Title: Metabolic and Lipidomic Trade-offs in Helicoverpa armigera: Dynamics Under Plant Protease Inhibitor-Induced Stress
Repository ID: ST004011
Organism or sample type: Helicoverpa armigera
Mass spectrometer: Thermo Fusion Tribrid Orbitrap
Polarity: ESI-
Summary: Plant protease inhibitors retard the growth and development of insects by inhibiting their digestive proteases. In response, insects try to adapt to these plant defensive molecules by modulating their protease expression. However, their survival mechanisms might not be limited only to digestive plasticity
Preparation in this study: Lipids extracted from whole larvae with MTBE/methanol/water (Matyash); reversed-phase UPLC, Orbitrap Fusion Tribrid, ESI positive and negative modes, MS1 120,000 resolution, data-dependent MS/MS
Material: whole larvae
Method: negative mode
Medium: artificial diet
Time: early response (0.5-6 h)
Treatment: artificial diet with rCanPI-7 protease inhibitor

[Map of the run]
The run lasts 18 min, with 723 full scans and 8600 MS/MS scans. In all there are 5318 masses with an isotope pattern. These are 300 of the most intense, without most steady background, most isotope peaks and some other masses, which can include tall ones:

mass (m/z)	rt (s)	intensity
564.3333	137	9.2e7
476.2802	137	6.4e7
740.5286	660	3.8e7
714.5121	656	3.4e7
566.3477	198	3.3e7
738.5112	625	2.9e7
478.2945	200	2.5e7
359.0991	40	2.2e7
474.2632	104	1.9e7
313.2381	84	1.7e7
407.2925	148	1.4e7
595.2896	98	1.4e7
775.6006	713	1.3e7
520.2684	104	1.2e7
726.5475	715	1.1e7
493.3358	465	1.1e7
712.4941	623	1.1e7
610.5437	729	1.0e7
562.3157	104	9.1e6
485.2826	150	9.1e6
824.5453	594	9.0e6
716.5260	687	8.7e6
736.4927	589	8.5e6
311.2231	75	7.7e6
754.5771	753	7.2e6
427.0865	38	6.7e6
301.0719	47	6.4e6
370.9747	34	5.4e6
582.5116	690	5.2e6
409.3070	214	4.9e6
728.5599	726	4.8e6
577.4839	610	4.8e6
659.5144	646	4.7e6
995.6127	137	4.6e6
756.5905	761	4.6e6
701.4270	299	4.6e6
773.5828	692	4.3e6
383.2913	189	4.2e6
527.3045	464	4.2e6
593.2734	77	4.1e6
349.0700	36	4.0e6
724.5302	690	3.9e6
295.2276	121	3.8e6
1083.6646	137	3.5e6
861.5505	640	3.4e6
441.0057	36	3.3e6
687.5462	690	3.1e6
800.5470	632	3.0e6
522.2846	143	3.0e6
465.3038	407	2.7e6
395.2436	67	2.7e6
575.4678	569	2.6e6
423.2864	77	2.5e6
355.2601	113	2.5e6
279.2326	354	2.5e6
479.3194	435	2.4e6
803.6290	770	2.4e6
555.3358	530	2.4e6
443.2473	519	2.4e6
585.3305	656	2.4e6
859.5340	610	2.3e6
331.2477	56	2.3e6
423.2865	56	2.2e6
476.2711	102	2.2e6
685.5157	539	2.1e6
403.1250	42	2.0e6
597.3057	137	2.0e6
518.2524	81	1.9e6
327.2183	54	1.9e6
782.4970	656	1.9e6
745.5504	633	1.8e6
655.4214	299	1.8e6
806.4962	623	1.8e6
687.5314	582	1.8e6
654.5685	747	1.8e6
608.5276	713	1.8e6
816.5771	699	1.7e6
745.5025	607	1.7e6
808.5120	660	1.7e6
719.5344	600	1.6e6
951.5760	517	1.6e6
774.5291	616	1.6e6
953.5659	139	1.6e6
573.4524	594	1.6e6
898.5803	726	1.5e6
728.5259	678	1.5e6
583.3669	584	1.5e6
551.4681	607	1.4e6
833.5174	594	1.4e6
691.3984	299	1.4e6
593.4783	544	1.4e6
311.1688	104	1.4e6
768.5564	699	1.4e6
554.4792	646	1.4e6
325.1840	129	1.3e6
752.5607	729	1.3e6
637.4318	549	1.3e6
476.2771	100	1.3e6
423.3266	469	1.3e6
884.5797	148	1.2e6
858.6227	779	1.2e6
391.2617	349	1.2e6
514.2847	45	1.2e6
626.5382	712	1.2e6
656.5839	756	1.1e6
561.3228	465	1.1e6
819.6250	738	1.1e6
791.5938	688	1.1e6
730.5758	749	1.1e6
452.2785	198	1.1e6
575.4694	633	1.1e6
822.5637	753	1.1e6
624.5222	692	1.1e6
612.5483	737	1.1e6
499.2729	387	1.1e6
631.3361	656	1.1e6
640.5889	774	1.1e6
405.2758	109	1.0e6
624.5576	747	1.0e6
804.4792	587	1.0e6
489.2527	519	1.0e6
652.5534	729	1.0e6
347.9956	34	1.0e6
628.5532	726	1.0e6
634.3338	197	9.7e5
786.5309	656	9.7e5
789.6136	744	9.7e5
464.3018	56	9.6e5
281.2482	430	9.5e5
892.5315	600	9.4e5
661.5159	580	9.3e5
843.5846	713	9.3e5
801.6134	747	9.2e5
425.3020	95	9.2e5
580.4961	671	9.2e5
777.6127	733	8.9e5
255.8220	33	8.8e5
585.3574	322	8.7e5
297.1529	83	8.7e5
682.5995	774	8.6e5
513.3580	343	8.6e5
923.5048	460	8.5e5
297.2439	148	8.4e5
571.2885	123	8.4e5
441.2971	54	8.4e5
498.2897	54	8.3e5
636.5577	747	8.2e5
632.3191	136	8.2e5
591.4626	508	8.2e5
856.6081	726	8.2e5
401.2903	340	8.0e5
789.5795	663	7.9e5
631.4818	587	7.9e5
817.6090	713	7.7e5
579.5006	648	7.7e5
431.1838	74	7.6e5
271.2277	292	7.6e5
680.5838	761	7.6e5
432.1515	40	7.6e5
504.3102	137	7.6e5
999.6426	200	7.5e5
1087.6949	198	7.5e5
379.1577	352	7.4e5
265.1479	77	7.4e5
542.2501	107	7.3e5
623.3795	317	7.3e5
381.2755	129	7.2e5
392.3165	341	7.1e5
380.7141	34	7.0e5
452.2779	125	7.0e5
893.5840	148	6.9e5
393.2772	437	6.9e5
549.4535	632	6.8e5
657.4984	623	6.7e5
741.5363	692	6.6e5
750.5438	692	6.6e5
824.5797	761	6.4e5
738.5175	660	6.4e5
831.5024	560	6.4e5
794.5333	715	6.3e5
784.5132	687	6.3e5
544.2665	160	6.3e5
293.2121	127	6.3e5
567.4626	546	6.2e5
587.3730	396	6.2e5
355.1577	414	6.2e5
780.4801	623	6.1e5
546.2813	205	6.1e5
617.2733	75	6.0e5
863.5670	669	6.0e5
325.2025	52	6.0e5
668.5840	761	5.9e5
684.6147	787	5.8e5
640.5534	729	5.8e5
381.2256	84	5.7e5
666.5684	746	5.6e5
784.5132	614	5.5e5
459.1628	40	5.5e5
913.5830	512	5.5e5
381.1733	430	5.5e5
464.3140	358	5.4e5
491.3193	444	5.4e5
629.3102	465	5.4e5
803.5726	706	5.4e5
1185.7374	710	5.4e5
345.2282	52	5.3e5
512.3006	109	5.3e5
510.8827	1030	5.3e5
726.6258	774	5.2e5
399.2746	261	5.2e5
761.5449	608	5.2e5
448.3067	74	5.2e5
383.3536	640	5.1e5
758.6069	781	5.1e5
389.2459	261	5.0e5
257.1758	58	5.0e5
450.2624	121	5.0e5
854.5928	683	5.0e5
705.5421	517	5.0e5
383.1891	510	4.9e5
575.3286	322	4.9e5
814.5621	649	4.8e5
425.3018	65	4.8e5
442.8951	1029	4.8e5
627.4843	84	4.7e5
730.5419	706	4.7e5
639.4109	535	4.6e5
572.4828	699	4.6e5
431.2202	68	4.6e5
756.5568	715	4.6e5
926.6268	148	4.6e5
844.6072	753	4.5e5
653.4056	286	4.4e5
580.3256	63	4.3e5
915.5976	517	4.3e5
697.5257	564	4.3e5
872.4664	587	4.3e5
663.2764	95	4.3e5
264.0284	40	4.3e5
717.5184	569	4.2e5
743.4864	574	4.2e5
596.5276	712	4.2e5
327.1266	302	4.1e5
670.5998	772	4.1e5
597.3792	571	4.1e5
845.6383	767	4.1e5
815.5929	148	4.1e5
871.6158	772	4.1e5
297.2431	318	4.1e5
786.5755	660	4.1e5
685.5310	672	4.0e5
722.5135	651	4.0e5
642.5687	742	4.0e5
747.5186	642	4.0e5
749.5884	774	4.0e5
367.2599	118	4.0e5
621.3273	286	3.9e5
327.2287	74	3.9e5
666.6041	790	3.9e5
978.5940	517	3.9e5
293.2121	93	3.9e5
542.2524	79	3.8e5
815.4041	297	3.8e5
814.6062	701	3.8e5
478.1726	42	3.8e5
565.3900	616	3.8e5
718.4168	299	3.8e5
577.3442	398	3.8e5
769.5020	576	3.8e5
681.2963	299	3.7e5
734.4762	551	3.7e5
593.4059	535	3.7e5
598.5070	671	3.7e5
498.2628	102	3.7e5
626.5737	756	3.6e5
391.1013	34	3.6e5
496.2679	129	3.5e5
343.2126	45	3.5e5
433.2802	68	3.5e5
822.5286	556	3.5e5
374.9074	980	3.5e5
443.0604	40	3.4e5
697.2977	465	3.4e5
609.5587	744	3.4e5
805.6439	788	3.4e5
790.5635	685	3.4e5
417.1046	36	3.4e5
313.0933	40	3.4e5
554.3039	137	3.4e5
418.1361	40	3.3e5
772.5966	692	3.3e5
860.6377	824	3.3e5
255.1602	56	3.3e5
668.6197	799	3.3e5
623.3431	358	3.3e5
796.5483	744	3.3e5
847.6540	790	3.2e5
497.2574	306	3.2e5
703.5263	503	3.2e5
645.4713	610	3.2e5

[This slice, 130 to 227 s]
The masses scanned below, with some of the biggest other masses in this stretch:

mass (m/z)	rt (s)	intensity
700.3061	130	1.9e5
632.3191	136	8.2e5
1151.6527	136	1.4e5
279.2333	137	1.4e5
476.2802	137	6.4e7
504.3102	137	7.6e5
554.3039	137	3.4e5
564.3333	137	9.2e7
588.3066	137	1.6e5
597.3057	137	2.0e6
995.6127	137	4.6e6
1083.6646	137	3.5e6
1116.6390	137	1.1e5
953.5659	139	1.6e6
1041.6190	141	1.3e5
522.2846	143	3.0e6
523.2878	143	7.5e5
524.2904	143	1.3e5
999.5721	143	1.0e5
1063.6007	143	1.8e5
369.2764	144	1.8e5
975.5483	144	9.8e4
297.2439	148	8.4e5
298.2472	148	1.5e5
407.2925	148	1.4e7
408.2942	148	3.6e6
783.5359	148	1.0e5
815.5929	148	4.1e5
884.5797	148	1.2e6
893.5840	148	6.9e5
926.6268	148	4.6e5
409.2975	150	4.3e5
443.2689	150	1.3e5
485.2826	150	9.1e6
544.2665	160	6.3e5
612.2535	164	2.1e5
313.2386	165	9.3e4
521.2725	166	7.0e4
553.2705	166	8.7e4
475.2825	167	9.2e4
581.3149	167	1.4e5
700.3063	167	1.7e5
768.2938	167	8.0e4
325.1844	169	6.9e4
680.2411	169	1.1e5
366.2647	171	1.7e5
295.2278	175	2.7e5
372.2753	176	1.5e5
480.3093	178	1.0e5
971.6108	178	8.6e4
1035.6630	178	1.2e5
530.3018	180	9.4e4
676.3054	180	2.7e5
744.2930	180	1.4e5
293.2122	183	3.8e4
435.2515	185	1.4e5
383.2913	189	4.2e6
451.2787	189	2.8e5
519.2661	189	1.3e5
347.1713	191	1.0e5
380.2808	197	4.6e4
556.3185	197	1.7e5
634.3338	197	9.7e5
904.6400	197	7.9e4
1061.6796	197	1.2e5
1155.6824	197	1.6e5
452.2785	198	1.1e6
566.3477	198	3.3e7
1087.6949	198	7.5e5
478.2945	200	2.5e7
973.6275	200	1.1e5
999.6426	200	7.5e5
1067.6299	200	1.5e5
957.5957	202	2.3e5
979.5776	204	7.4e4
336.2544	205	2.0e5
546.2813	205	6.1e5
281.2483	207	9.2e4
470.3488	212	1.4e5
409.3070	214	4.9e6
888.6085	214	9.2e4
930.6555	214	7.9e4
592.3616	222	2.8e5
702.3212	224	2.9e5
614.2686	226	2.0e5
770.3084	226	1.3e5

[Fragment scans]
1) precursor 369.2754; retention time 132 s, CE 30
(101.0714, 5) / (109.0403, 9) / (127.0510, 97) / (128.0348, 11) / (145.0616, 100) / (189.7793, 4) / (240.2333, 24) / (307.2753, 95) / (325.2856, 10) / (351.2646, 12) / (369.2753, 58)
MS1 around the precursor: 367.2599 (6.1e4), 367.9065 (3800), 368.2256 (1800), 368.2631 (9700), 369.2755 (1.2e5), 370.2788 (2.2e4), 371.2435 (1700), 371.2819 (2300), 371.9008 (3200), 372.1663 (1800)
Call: Likely formula C20H38N2O4 ([M-H]-, ion C20H37N2O4-). Likely class: Carboxylic acids and derivatives.
Possible structures for C20H38N2O4 [M-H]- (probability): 5-amino-5-oxo-2-(pentadecanoylamino)pentanoic acid, CCCCCCCCCCCCCCC(=O)NC(CCC(N)=O)C(=O)O (in silico), p=17%; none of these, p=83%
Annotated peaks: 369.2753 = precursor; 351.2646 = C20H35N2O3- loss of H2O; 325.2856 = C19H37N2O2- loss of CO2; 307.2753 = C19H35N2O- loss of CH2O3; 240.2333 = C15H30NO-; 145.0616 = C5H9N2O3-; 128.0348 = C5H6NO3-; 127.0510 = C5H7N2O2-; 109.0403 = C5H5N2O-; 101.0714 = C4H9N2O-

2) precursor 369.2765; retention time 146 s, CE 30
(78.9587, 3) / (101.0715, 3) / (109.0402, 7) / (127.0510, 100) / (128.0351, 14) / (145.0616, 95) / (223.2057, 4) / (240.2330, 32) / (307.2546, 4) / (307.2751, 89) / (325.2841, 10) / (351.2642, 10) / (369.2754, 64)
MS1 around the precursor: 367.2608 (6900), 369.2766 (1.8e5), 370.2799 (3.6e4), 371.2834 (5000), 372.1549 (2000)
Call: Likely formula C20H38N2O4 ([M-H]-, ion C20H37N2O4-).
Possible structures for C20H38N2O4 [M-H]- (probability): 5-amino-5-oxo-2-(pentadecanoylamino)pentanoic acid, CCCCCCCCCCCCCCC(=O)NC(CCC(N)=O)C(=O)O (in silico), p=17%; none of these, p=83%
Annotated peaks: 369.2754 = precursor; 351.2642 = C20H35N2O3- loss of H2O; 325.2841 = C19H37N2O2- loss of CO2; 307.2751 = C19H35N2O- loss of CH2O3; 240.2330 = C15H30NO-; 145.0616 = C5H9N2O3-; 128.0351 = C5H6NO3-; 127.0510 = C5H7N2O2-; 109.0402 = C5H5N2O-

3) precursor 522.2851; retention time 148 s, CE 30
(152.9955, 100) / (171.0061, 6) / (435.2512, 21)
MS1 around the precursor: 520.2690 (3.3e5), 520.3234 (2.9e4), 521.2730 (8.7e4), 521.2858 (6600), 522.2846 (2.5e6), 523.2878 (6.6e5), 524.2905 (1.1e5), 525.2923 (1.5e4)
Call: Ion formula C24H45NO9P-; adduct and structure open. Likely class: Glycerophospholipids.
Annotated peaks: 435.2512 = C21H40O7P- loss of C3H5NO2; 171.0061 = C3H8O6P-; 152.9955 = C3H6O5P-

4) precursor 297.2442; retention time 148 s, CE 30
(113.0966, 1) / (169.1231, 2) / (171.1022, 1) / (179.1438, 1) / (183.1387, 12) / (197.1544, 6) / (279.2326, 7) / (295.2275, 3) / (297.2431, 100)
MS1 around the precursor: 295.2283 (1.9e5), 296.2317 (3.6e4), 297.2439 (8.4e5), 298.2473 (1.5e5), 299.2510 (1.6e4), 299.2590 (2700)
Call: Ion formula C18H33O3-; adduct and structure open. Likely class: Fatty Acyls.
Annotated peaks: 297.2431 = precursor; 279.2326 = C18H31O2- loss of H2O; 197.1544 = C12H21O2-; 183.1387 = C11H19O2-; 179.1438 = C12H19O-; 171.1022 = C9H15O3-; 169.1231 = C10H17O2-; 113.0966 = C7H13O-

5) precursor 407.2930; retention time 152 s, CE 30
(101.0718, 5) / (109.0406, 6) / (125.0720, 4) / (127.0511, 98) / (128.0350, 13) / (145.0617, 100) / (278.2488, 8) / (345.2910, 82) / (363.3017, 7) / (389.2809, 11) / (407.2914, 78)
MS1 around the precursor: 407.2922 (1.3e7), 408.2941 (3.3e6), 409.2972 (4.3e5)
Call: Likely formula C23H40N2O4 ([M-H]-, ion C23H39N2O4-). Likely class: Carboxylic acids and derivatives.
Annotated peaks: 407.2914 = precursor; 389.2809 = C23H37N2O3- loss of H2O; 363.3017 = C22H39N2O2- loss of CO2; 345.2910 = C22H37N2O- loss of CH2O3; 278.2488 = C18H32NO-; 145.0617 = C5H9N2O3-; 128.0350 = C5H6NO3-; 127.0511 = C5H7N2O2-; 109.0406 = C5H5N2O-; 101.0718 = C4H9N2O-

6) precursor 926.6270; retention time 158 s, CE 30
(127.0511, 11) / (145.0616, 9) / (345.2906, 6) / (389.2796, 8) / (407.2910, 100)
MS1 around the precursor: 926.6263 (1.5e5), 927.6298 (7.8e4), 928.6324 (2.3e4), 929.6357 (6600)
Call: Not annotated.

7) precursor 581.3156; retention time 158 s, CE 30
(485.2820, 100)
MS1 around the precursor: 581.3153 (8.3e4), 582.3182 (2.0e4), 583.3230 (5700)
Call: Not annotated.

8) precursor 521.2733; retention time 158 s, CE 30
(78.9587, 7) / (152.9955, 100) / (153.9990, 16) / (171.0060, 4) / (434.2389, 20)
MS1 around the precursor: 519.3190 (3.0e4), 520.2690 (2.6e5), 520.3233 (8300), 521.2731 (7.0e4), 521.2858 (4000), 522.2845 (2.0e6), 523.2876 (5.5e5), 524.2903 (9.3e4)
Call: A weak lead: LPS 18:2, C24H44NO9P, [M-H]-. What was isolated is the M+1 isotope of that ion.

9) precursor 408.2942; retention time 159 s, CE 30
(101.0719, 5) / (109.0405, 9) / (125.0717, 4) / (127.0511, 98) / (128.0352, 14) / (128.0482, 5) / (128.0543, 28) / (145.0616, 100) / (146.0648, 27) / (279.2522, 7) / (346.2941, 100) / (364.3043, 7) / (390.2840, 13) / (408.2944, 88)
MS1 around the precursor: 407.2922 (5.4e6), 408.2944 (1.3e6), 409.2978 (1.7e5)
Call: Likely the lipid FA 18:2 amide of glutamine (C23H40N2O4, [M-H]-). What was isolated is the M+1 isotope of that ion.

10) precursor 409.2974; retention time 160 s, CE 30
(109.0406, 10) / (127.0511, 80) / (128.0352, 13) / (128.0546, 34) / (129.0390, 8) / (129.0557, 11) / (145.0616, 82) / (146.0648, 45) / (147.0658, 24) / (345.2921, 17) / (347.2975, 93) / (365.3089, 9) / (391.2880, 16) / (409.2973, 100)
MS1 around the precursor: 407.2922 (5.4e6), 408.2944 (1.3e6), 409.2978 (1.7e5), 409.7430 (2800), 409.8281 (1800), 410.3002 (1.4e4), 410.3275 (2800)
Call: Neutral losses: H2O to 391.2880.

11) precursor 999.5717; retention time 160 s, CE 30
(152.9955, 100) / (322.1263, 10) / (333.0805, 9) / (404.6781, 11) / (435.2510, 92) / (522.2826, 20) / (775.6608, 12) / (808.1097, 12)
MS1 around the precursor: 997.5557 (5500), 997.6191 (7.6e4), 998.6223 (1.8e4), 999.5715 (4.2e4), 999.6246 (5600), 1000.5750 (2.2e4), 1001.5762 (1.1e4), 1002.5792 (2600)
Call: Ion formula probably C47H89N2O16P2-. Another ion of the same compound would help confirm this.
Annotated peaks: 322.1263 = C9H25NO9P-; 152.9955 = C3H6O5P-

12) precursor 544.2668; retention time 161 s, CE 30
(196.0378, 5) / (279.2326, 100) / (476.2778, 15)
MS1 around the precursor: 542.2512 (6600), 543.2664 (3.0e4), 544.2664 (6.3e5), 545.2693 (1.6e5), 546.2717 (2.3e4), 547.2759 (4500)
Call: Likely the lipid LPE 18:2 (C23H44NO7P, [M-H+HCOONa]-). Another ion of the same compound would help confirm this.
Annotated peaks: 279.2326 = C18H31O2-

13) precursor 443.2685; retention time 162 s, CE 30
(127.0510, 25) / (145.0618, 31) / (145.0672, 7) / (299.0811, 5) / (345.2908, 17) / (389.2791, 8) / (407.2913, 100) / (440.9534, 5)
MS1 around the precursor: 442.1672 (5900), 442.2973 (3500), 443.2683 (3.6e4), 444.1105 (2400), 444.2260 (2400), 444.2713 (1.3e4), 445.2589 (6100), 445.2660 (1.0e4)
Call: Appears at about the same time as scan 5, and the two masses fit one molecule, C23H40N2O4, as [M-H]- there and [M+Cl]- here. Likely the lipid FA 18:2 amide of glutamine (C23H40N2O4, [M+Cl]-).
Annotated peaks: 407.2913 = C23H39N2O4- loss of HCl; 389.2791 = C23H37N2O3-; 345.2908 = C22H37N2O- loss of CH3ClO3; 145.0618 = C5H9N2O3-; 127.0510 = C5H7N2O2-

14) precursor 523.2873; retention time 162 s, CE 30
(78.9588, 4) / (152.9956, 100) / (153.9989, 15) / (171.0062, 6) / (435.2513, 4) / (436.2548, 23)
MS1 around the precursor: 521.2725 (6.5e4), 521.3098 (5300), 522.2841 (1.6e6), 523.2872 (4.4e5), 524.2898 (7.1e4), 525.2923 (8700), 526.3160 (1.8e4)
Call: Ion formula C24H45NO9P-; adduct and structure open. What was isolated is the M+1 isotope of that ion.

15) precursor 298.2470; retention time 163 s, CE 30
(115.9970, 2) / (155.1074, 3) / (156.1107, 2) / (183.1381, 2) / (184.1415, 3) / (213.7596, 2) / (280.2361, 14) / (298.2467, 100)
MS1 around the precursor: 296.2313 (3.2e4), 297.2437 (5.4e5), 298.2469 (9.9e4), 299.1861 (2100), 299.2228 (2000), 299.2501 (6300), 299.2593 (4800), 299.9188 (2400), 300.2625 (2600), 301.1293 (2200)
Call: Ion formula C18H33O3-; adduct and structure open. What was isolated is the M+1 isotope of that ion.

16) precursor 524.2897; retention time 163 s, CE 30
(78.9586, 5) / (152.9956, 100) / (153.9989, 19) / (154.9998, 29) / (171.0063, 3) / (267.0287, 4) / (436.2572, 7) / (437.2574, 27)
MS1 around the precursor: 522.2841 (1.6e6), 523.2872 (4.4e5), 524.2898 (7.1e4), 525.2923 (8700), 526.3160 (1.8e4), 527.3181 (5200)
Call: Ion formula C24H45NO9P-; adduct and structure open. Likely class: Glycerophospholipids. What was isolated is the M+2 isotope of that ion.

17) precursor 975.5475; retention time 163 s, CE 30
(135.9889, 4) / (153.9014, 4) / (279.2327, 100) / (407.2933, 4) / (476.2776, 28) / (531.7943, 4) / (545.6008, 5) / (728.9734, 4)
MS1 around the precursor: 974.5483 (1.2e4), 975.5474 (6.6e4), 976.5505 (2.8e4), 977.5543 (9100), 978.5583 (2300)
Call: Elutes with scan 11, and together they fit one molecule, C46H88N2O14P2, as [M+HCOO]- there and [M+Na-2H]- here. That would make the ion C46H86N2NaO14P2-.
Annotated peaks: 545.6008 = C39H77-; 279.2327 = C18H31O2-; 135.9889 = C2H2NO6-

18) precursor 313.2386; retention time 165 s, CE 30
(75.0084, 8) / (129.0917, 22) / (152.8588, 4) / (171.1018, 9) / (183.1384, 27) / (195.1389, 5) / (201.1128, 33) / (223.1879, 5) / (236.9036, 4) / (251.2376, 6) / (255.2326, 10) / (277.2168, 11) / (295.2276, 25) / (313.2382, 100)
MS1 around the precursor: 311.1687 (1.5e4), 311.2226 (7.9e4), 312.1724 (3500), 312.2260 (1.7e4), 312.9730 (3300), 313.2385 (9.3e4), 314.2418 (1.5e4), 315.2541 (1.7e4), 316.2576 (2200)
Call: Ion formula C18H33O4-; adduct and structure open.
Annotated peaks: 313.2382 = precursor; 295.2276 = C18H31O3- loss of H2O; 277.2168 = C18H29O2- loss of 2 H2O; 255.2326 = C16H31O2- loss of C2H2O2; 251.2376 = C17H31O- loss of CH2O3; 201.1128 = C10H17O4-; 195.1389 = C12H19O2-; 183.1384 = C11H19O2-; 171.1018 = C9H15O3-; 129.0917 = C7H13O2-; 75.0084 = C2H3O3-

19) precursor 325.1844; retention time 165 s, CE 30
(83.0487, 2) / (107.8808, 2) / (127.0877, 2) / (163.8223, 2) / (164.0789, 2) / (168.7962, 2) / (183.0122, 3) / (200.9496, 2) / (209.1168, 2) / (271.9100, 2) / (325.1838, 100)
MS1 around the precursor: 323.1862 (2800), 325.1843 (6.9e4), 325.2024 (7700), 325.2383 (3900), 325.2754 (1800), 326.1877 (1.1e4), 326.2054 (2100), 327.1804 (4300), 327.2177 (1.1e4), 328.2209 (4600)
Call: Ion formula probably C18H29O3S-. This scan alone may not settle the call.

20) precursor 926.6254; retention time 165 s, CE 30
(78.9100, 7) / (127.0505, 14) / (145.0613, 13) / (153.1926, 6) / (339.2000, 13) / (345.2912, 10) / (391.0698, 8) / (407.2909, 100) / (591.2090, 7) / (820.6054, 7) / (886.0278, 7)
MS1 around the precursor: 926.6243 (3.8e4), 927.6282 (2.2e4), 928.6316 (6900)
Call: Not annotated.

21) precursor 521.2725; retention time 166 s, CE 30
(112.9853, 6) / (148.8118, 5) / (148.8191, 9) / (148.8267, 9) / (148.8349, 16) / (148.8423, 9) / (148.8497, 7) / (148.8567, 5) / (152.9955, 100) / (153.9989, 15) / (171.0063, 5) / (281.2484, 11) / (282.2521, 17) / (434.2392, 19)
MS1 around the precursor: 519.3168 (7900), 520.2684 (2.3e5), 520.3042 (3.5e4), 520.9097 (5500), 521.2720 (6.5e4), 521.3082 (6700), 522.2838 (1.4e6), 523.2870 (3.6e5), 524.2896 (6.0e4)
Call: Likely the lipid LPS 18:2 (C24H44NO9P, [M-H]-). What was isolated is the M+1 isotope of that ion.

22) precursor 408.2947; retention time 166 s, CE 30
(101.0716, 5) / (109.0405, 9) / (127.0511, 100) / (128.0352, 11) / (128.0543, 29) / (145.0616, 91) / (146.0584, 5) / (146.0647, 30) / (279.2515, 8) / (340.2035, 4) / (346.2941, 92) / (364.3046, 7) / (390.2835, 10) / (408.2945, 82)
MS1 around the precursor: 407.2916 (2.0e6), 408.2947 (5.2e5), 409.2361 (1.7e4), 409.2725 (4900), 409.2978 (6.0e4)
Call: Likely the lipid FA 18:2 amide of glutamine (C23H40N2O4, [M-H]-). What was isolated is the M+1 isotope of that ion.

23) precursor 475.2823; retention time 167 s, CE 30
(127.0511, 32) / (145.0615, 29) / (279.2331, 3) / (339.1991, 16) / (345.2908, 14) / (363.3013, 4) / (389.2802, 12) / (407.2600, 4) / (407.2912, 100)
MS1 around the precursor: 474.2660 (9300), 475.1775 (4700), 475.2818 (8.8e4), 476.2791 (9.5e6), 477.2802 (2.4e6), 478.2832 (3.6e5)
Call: Ranked ion formulas (unconfirmed): C26H39N2O6-, score 0.22. Neutral losses: C3H2O3 to 389.2802.

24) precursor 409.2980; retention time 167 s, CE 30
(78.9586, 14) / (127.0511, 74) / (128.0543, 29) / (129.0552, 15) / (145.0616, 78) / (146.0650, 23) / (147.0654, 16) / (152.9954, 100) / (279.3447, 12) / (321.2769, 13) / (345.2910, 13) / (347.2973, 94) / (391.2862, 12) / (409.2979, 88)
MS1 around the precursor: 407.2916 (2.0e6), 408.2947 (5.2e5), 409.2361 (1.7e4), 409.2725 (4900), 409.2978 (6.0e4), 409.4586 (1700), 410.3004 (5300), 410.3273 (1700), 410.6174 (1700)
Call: Ion formula probably C23H39N2O4-. What was isolated is the M+2 isotope of that ion.

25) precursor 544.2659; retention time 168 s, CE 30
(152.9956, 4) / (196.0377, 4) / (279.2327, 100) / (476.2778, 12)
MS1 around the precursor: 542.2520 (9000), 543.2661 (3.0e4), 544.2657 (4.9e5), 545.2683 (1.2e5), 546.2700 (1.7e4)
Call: Likely the lipid LPE 18:2 (C23H44NO7P, [M-H+HCOONa]-). Another ion of the same compound would help confirm this.
Annotated peaks: 279.2327 = C18H31O2-

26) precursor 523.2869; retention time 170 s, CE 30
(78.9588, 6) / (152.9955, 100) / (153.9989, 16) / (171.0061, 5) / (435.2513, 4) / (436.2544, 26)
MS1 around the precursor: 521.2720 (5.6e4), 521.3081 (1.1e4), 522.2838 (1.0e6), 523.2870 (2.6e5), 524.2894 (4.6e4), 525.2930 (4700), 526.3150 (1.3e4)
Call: Ion formula C24H45NO9P-; adduct and structure open. Likely class: Glycerophospholipids. What was isolated is the M+1 isotope of that ion.

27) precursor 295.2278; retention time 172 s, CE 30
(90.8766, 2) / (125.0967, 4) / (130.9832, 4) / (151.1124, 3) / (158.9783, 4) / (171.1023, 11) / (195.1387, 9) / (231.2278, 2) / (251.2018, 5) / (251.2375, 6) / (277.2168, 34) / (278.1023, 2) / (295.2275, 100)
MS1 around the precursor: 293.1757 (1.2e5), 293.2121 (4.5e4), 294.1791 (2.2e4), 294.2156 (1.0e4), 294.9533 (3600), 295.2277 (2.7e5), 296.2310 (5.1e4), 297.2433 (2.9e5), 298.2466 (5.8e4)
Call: Ion formula C18H31O3-; adduct and structure open. Likely class: Fatty Acyls.
Annotated peaks: 295.2275 = precursor; 277.2168 = C18H29O2- loss of H2O; 251.2375 = C17H31O- loss of CO2; 251.2018 = C16H27O2- loss of C2H4O; 195.1387 = C12H19O2-; 171.1023 = C9H15O3-; 151.1124 = C10H15O-; 125.0967 = C8H13O-

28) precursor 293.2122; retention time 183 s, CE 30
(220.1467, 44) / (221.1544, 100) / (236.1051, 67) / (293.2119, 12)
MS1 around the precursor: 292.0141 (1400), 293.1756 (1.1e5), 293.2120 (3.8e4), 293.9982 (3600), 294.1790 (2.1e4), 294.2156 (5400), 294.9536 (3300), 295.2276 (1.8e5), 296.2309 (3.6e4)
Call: Likely formula C18H30O3 ([M-H]-, ion C18H29O3-).
Annotated peaks: 293.2119 = precursor; 221.1544 = C14H21O2- loss of C4H8O; 220.1467 = C14H20O2-•

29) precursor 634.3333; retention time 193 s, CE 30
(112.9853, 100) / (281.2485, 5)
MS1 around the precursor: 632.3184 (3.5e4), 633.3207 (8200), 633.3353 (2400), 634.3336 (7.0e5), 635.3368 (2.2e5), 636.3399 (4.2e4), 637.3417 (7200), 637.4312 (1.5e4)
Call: Ion formula C28H54NNaO11P-; adduct and structure open. Another ion of the same compound would help confirm this.
Annotated peaks: 281.2485 = C18H33O2-; 112.9853 = C2H2NaO4-

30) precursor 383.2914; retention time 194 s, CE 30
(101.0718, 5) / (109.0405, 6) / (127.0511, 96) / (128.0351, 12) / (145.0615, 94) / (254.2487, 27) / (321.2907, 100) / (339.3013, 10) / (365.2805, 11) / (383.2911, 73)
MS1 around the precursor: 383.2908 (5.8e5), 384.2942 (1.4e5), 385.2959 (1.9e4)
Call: Ion formula C21H39N2O4-; adduct and structure open. Likely class: Carboxylic acids and derivatives.
Annotated peaks: 383.2911 = precursor; 365.2805 = C21H37N2O3- loss of H2O; 339.3013 = C20H39N2O2- loss of CO2; 321.2907 = C20H37N2O- loss of CH2O3; 254.2487 = C16H32NO-; 145.0615 = C5H9N2O3-; 128.0351 = C5H6NO3-; 127.0511 = C5H7N2O2-; 109.0405 = C5H5N2O-; 101.0718 = C4H9N2O-

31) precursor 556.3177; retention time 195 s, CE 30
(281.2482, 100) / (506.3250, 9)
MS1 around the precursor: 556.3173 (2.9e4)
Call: Lipid LPC 18:1 (C26H52NO7P, [M+Cl]-); chains and positions are not fixed.
Annotated peaks: 281.2482 = C18H33O2-

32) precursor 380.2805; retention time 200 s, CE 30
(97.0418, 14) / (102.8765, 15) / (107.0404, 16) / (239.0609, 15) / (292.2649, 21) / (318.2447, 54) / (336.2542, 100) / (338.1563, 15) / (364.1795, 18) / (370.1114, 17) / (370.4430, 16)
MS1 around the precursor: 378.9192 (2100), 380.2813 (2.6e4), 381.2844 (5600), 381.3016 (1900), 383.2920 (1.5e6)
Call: Ion formula C22H38NO4-; adduct and structure open. This scan alone may not settle the call.
Annotated peaks: 336.2542 = C20H34NO3- loss of C2H4O; 318.2447 = C20H32NO2- loss of C2H6O2; 292.2649 = C19H34NO- loss of C3H4O3

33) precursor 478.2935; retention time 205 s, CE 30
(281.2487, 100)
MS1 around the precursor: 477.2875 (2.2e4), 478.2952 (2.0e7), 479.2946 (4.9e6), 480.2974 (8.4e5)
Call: A weak lead: LPE 18:1, C23H46NO7P, [M-H]-.
Annotated peaks: 281.2487 = C18H33O2-

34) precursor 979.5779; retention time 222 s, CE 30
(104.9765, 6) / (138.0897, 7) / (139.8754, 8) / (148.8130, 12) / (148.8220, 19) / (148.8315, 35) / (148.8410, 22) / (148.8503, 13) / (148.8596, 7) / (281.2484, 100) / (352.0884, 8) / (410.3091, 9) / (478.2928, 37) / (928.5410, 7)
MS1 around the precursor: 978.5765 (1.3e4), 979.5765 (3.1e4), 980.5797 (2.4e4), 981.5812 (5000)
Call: This mass peaks at the same time as that of scan 33, and the two masses fit one molecule, C23H46NO7P, as [M-H]- there and [2M+Na-2H]- here. From this scan alone: Ion formula probably C56H83O14-.
Annotated peaks: 478.2928 = C27H42O7-•; 281.2484 = C18H33O2-

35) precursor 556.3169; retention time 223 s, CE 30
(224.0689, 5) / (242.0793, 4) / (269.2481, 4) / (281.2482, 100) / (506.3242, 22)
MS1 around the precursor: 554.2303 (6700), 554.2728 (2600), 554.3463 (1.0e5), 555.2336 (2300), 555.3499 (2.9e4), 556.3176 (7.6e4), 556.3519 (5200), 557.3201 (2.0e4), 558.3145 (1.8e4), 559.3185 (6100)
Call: A weak lead: LPC 18:1, C26H52NO7P, [M+Cl]-.
Annotated peaks: 281.2482 = C18H33O2-

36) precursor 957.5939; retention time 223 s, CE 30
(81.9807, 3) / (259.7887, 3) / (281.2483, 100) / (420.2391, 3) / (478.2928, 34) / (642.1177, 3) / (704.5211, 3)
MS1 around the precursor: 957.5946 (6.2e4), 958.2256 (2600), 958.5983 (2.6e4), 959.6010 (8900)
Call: This mass peaks at the same time as that of scan 33, and together they fit one molecule, C23H46NO7P, as [M-H]- there and [2M-H]- here. That would make the ion C46H91N2O14P2-.
Annotated peaks: 478.2928 = C23H45NO7P-; 281.2483 = C18H33O2-

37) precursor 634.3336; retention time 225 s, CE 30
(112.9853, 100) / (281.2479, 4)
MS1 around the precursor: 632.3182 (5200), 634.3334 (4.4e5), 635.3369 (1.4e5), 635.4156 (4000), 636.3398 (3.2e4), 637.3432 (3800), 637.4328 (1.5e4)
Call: This mass peaks at the same time as that of scan 31, and together they fit one molecule, C26H52NO7P, as [M+Cl]- there and [M+CF3COO]- here. From this scan alone: Ion formula probably C28H54NNaO11P-. Another ion of the same compound would help confirm this.
Annotated peaks: 281.2479 = C18H33O2-; 112.9853 = C2H2NaO4-

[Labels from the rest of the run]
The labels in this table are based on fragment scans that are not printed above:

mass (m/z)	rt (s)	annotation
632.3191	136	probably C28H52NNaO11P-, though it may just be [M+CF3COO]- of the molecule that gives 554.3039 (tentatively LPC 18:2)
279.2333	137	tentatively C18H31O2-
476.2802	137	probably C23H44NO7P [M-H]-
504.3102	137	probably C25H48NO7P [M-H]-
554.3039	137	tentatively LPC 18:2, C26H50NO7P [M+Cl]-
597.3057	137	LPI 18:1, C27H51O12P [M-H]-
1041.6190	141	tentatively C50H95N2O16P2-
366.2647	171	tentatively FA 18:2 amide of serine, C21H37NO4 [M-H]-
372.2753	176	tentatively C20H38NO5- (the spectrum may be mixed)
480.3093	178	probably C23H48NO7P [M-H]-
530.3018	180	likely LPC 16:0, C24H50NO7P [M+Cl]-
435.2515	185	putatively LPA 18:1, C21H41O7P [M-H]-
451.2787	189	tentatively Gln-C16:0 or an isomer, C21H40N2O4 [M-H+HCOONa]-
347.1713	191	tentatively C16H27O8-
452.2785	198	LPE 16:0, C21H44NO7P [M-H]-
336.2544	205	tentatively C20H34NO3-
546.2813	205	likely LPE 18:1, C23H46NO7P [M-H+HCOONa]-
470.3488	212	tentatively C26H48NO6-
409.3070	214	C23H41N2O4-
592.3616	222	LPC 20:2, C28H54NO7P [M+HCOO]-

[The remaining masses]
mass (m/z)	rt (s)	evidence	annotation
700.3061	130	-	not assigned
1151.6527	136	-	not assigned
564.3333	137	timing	probably [M+HCOO]- of the molecule that gives 554.3039 (tentatively LPC 18:2)
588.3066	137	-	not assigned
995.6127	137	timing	probably [M-H]- of the molecule that gives 1041.6190 (tentatively C49H94N2O14P2)
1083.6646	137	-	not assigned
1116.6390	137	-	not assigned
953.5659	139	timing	probably [2M-H]- of the molecule that gives 476.2802 (C23H44NO7P)
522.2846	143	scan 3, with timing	probably [M+HCOO]- of the molecule that gives 476.2802 (C23H44NO7P)
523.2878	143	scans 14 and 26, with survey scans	probably an isotope peak of 522.2846
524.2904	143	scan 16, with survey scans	probably an isotope peak of 522.2846
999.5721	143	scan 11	tentatively C47H89N2O16P2-, which with 975.5483 fits [M+HCOO]- of C46H88N2O14P2
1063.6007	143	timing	probably [M-H+HCOONa]- of the molecule that gives 1041.6190 (tentatively C49H94N2O14P2)
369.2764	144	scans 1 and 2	probably C20H38N2O4 [M-H]-
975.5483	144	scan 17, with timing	probably [M+Na-2H]- of the molecule that gives 999.5721 (tentatively C46H88N2O14P2)
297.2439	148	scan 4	C18H33O3-
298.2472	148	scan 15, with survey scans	probably an isotope peak of 297.2439
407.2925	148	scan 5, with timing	probably [M-H]- of the molecule that gives 443.2689 (likely FA 18:2 amide of glutamine)
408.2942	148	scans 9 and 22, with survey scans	probably an isotope peak of 407.2925
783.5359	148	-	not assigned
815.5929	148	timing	probably [2M-H]- of the molecule that gives 443.2689 (likely FA 18:2 amide of glutamine)
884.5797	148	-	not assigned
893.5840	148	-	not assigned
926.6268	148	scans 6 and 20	not assigned
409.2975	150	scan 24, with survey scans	probably an isotope peak of 407.2925
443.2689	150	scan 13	likely FA 18:2 amide of glutamine, C23H40N2O4 [M+Cl]-
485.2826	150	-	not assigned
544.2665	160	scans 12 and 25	likely LPE 18:2, C23H44NO7P [M-H+HCOONa]-
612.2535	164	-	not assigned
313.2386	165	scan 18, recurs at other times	C18H33O4- (perhaps background, or a peak's tail)
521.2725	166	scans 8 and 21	perhaps an isotope peak of C24H43NO9P-
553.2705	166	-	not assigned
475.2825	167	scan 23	not assigned
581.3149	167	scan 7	not assigned
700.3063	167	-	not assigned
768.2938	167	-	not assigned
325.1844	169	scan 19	tentatively C18H29O3S-
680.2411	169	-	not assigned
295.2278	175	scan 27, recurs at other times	C18H31O3- (perhaps background, or a peak's tail)
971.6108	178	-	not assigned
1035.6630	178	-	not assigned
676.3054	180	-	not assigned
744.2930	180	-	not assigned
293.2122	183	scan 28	probably C18H30O3 [M-H]-
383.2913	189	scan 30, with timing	probably [M-H]- of the molecule that gives 451.2787 (tentatively Gln-C16:0 or an isomer)
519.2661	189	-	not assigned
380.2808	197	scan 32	probably C22H38NO4-
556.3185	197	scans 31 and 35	LPC 18:1, C26H52NO7P [M+Cl]-
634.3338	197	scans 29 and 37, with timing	probably C28H54NNaO11P-, though it may just be [M+CF3COO]- of the molecule that gives 556.3185 (LPC 18:1)
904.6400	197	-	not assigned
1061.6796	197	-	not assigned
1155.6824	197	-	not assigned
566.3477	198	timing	probably [M+HCOO]- of the molecule that gives 556.3185 (LPC 18:1)
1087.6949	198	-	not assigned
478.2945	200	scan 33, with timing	probably [M-H]- of the molecule that gives 546.2813 (likely LPE 18:1)
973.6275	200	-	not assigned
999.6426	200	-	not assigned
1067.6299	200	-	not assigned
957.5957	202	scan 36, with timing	probably [2M-H]- of the molecule that gives 546.2813 (likely LPE 18:1)
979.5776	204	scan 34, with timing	tentatively C56H83O14-, though it may just be [2M+Na-2H]- of the molecule that gives 546.2813 (likely LPE 18:1)
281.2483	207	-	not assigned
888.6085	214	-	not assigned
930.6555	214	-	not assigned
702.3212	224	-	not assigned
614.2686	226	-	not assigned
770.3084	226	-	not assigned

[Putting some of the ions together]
- At 137 s, 2 masses probably come from one molecule, tentatively LPC 18:2 (C26H50NO7P): 554.3039 [M+Cl]- and 564.3333 [M+HCOO]-.
- At 137 s, 3 masses probably come from one molecule, C23H44NO7P: 476.2802 [M-H]-, 522.2846 [M+HCOO]- and 953.5659 [2M-H]-.
- At 141 s, 3 masses probably come from one molecule, C49H94N2O14P2: 1041.6190 [M+HCOO]-, 995.6127 [M-H]- and 1063.6007 [M-H+HCOONa]-.
- At 143 s, 2 masses probably come from one molecule, C46H88N2O14P2: 999.5721 [M+HCOO]- and 975.5483 [M+Na-2H]-.
- At 150 s, 3 masses probably come from one molecule, likely FA 18:2 amide of glutamine (C23H40N2O4): 443.2689 [M+Cl]-, 407.2925 [M-H]- and 815.5929 [2M-H]-.
- At 189 s, 2 masses probably come from one molecule, tentatively Gln-C16:0 or an isomer (C21H40N2O4): 451.2787 [M-H+HCOONa]- and 383.2913 [M-H]-.
- At 197 s, 2 masses probably come from one molecule, LPC 18:1 (C26H52NO7P): 556.3185 [M+Cl]- and 566.3477 [M+HCOO]-.
- At 205 s, 3 masses probably come from one molecule, likely LPE 18:1 (C23H46NO7P): 546.2813 [M-H+HCOONa]-, 478.2945 [M-H]- and 957.5957 [2M-H]-.